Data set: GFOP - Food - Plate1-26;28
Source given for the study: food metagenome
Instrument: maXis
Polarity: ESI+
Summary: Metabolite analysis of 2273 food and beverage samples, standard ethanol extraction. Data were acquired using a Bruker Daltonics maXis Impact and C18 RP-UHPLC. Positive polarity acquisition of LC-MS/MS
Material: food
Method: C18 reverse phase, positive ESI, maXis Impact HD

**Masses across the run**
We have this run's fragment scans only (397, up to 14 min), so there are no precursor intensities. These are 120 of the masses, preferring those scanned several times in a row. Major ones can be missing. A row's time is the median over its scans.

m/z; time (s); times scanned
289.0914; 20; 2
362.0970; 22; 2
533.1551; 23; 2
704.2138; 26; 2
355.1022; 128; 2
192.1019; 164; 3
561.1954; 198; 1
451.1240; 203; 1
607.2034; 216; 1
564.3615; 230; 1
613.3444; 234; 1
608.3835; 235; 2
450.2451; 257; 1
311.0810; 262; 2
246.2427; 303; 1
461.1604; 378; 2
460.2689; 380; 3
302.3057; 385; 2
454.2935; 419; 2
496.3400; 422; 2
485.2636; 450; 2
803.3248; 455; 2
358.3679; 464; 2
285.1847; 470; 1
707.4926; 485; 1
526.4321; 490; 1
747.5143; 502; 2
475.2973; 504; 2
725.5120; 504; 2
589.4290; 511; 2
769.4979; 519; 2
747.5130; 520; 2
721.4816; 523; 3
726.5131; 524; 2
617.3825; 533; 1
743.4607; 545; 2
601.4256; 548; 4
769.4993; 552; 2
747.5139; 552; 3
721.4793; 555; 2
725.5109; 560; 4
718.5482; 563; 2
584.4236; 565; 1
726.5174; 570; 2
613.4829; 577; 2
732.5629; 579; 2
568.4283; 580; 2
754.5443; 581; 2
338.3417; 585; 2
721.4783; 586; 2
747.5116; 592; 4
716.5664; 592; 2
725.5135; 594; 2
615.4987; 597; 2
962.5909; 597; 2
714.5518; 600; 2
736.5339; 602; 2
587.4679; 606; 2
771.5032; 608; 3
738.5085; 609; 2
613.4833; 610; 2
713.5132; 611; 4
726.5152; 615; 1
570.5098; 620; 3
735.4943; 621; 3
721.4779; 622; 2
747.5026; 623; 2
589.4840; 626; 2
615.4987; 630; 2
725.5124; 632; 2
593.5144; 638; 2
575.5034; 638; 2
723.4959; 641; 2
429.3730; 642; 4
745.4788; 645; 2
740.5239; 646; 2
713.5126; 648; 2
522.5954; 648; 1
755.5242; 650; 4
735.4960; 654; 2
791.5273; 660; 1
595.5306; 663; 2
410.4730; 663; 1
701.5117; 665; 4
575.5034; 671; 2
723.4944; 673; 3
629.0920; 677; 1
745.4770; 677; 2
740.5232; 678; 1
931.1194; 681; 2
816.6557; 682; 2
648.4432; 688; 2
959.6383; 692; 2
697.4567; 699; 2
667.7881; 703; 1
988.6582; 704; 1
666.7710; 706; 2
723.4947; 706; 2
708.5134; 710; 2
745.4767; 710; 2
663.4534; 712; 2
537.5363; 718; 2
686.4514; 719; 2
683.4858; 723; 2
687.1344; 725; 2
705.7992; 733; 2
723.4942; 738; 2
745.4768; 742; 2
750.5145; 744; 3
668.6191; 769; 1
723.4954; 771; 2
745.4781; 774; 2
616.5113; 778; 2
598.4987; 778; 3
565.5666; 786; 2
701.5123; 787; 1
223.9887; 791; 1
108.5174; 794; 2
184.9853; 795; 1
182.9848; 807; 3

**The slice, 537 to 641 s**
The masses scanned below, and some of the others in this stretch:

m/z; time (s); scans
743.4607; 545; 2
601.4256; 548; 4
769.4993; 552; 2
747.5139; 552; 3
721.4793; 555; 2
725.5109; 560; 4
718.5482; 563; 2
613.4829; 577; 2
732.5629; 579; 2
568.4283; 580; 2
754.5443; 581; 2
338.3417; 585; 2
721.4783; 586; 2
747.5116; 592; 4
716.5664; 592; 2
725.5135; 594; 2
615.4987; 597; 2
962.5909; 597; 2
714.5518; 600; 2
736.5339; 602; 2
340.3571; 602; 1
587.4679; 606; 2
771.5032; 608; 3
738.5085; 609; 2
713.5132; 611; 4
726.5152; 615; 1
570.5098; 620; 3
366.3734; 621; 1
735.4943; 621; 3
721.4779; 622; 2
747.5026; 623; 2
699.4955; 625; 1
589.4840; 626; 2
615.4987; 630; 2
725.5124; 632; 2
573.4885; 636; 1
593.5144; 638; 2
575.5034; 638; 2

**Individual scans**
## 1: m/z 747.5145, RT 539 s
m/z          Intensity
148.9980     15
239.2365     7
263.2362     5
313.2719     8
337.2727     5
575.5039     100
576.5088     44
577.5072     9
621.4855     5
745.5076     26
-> Level 3: related to PG 34:1, with -H2 (-2.0157 Da). Ion C40H76O10P+, neutral C40H75O10P. The link is tentative.
Assigned peaks:
575.5039 = C37H67O4+
337.2727 = C21H37O3+
263.2362 = C18H31O+
239.2365 = C16H31O+

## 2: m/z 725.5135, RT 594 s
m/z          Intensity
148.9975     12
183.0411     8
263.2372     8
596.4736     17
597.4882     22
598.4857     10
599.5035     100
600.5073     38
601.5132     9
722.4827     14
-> Tentatively CCCCCC=CCC=CCCCCCCCC(=O)OCC(COP(=O)(O)OCC)OC(=O)CCCCCCCC=CCC=CCCCCC or a related isomer (C41H73O8P, [M+H]+).
Assigned peaks:
599.5035 = C39H67O4+
597.4882 = C39H65O4+
263.2372 = C18H31O+
183.0411 = C5H12O5P+

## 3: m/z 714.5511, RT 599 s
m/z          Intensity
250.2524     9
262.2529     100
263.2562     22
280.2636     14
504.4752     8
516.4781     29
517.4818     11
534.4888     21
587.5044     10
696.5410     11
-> A weak lead: HexCer 34:2;O3, C40H75NO9, [M+H]+.
Assigned peaks:
696.5410 = C40H74NO8+ (loss of H2O)
587.5044 = C38H67O4+
534.4888 = C34H64NO3+
516.4781 = C34H62NO2+
504.4752 = C33H62NO2+
280.2636 = C18H34NO+
262.2529 = C18H32N+
250.2524 = C17H32N+

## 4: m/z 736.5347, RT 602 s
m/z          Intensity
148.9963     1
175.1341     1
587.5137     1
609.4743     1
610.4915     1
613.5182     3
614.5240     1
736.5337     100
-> Appears at about the same time as scan 3, and the two masses fit one molecule, C40H75NO9, as [M+H]+ there and [M+Na]+ here. Without that clue: Tentative composition C42H74NO9+. A better scan would help confirm this.
Assigned peaks:
736.5337 = C42H74NO9+ precursor
613.5182 = C40H69O4+
610.4915 = C40H66O4+•
609.4743 = C39H63NO4+•
175.1341 = C12H17N+•

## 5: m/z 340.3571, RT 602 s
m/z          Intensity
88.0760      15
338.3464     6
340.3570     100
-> Likely formula C22H45NO ([M+H]+, ion C22H46NO+).
Assigned peaks:
340.3570 = C22H46NO+ precursor
88.0760 = C4H10NO+
Chance of each structure for C22H45NO [M+H]+:
4-octadecylmorpholine, CCCCCCCCCCCCCCCCCCN1CCOCC1: 13%
none of these: 87%

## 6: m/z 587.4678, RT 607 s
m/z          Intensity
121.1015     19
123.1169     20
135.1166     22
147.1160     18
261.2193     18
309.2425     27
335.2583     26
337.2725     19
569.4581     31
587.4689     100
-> Ion formula C37H63O5+; adduct and structure open. Class: Glycerolipids.
Assigned peaks:
587.4689 = C37H63O5+ precursor
337.2725 = C21H37O3+
335.2583 = C21H35O3+
309.2425 = C19H33O3+
147.1160 = C11H15+
135.1166 = C10H15+
123.1169 = C9H15+
121.1015 = C9H13+

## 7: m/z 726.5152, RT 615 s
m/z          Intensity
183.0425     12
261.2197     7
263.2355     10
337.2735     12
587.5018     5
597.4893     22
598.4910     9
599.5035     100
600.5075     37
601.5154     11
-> Tentatively CCC=CCC=CCC=CCCCCCC(=O)OC(COC(=O)CCCCCCCCCC=CCCCCCCCC)COP(=O)(O)OCC or a related isomer (C41H73O8P, [M+H]+). What was isolated is the M+1 isotope of that ion.

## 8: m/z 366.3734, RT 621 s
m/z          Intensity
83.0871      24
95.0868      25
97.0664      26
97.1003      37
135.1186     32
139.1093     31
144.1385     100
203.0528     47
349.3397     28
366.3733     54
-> Ion formula C24H48NO+; adduct and structure open. A better scan would help confirm this.

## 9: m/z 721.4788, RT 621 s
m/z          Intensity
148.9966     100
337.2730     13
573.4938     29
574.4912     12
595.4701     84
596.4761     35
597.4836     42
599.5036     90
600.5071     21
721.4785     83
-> Likely formula C39H71O8P ([M+Na]+, ion C39H71NaO8P+). Class: Glycerophospholipids.
Assigned peaks:
597.4836 = C37H66NaO4+
337.2730 = C21H37O3+
148.9966 = C2H7NaO4P+

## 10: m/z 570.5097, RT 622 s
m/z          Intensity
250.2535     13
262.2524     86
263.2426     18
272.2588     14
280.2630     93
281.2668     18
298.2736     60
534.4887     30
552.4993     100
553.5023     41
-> Likely formula C34H67NO5 ([M+H]+, ion C34H68NO5+).
Assigned peaks:
552.4993 = C34H66NO4+ (loss of H2O)
534.4887 = C34H64NO3+ (loss of 2 H2O)
298.2736 = C18H36NO2+
280.2630 = C18H34NO+
272.2588 = C16H34NO2+
262.2524 = C18H32N+
250.2535 = C17H32N+

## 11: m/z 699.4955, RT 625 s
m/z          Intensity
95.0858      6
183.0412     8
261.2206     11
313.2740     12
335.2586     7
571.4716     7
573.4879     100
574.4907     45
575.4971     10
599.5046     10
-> Tentatively CCC=CCC=CCC=CCCCCCCCC(=O)OC(COC(=O)CCCCCCCCCCCCCCC)COP(=O)(O)OCC or a related isomer (C39H71O8P, [M+H]+).
Assigned peaks:
599.5046 = C39H67O4+
573.4879 = C37H65O4+
571.4716 = C37H63O4+
335.2586 = C21H35O3+
313.2740 = C19H37O3+
261.2206 = C18H29O+
183.0412 = C5H12O5P+
95.0858 = C7H11+

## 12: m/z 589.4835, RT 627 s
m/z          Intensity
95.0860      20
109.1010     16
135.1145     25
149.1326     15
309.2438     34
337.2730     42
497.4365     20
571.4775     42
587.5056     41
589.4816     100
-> Ion formula C37H65O5+; adduct and structure open. A better scan would help confirm this.

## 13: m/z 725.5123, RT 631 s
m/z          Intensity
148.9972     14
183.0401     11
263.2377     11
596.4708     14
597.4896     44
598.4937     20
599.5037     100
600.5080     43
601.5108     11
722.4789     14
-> Likely formula C41H73O8P ([M+H]+, ion C41H74O8P+).
Assigned peaks:
599.5037 = C39H67O4+

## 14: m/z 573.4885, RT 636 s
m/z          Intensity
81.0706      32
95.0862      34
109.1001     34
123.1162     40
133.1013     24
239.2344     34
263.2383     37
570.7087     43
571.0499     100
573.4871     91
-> Tentative composition C37H65O4+.

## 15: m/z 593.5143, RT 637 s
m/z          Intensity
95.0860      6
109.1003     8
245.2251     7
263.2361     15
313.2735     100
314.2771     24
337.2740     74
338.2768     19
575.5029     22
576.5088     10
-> Tentative composition C37H69O5+.
Assigned peaks:
575.5029 = C37H67O4+ (loss of H2O)
337.2740 = C21H37O3+
313.2735 = C19H37O3+
263.2361 = C18H31O+
245.2251 = C18H29+
109.1003 = C8H13+
95.0860 = C7H11+

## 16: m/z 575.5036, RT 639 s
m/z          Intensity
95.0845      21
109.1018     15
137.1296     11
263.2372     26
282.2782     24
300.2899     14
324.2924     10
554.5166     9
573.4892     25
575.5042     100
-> Tentative composition C37H67O4+.

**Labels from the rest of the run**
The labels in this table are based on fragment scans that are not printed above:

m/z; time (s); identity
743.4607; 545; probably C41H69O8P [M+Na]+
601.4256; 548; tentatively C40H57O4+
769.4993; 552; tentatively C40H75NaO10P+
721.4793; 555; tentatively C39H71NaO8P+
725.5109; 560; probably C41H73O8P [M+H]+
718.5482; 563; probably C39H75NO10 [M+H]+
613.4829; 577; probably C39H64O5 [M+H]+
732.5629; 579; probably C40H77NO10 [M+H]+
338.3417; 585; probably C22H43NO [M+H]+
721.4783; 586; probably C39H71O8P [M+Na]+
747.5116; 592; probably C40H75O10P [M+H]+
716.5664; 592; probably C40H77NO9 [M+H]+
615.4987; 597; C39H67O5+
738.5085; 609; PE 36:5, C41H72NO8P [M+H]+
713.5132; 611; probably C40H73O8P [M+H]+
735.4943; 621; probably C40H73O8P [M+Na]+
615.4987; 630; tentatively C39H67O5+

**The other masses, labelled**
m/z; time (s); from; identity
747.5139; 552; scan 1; C40H76O10P+
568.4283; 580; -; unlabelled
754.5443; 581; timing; probably [M+Na]+ of the molecule that gives 732.5629 (C40H77NO10)
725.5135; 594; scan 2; tentatively CCCCCC=CCC=CCCCCCCCC(=O)OCC(COP(=O)(O)OCC)OC(=O)CCCCCCCC=CCC=CCCCCC or an isomer, C41H73O8P [M+H]+
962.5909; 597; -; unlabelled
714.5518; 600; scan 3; tentatively HexCer 34:2;O3, C40H75NO9 [M+H]+
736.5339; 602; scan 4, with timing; tentatively C42H74NO9+, though it may just be [M+Na]+ of the molecule that gives 714.5518 (tentatively HexCer 34:2;O3)
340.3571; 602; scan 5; probably C22H45NO [M+H]+
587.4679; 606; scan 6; C37H63O5+
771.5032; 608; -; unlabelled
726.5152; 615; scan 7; perhaps an isotope peak of C41H74O8P+
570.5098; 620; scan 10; probably C34H67NO5 [M+H]+
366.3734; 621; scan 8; probably C24H48NO+
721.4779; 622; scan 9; probably C39H71O8P [M+Na]+
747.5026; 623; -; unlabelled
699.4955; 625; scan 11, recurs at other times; tentatively CCC=CCC=CCC=CCCCCCCCC(=O)OC(COC(=O)CCCCCCCCCCCCCCC)COP(=O)(O)OCC or an isomer, C39H71O8P [M+H]+ (perhaps background, or a peak's tail)
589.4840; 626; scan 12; probably C37H65O5+
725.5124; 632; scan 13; probably C41H73O8P [M+H]+
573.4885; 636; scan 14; tentatively C37H65O4+
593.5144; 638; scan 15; tentatively C37H69O5+
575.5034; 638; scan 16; tentatively C37H67O4+

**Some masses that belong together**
- At 579 s, 2 masses probably come from one molecule, C40H77NO10: 732.5629 [M+H]+ and 754.5443 [M+Na]+.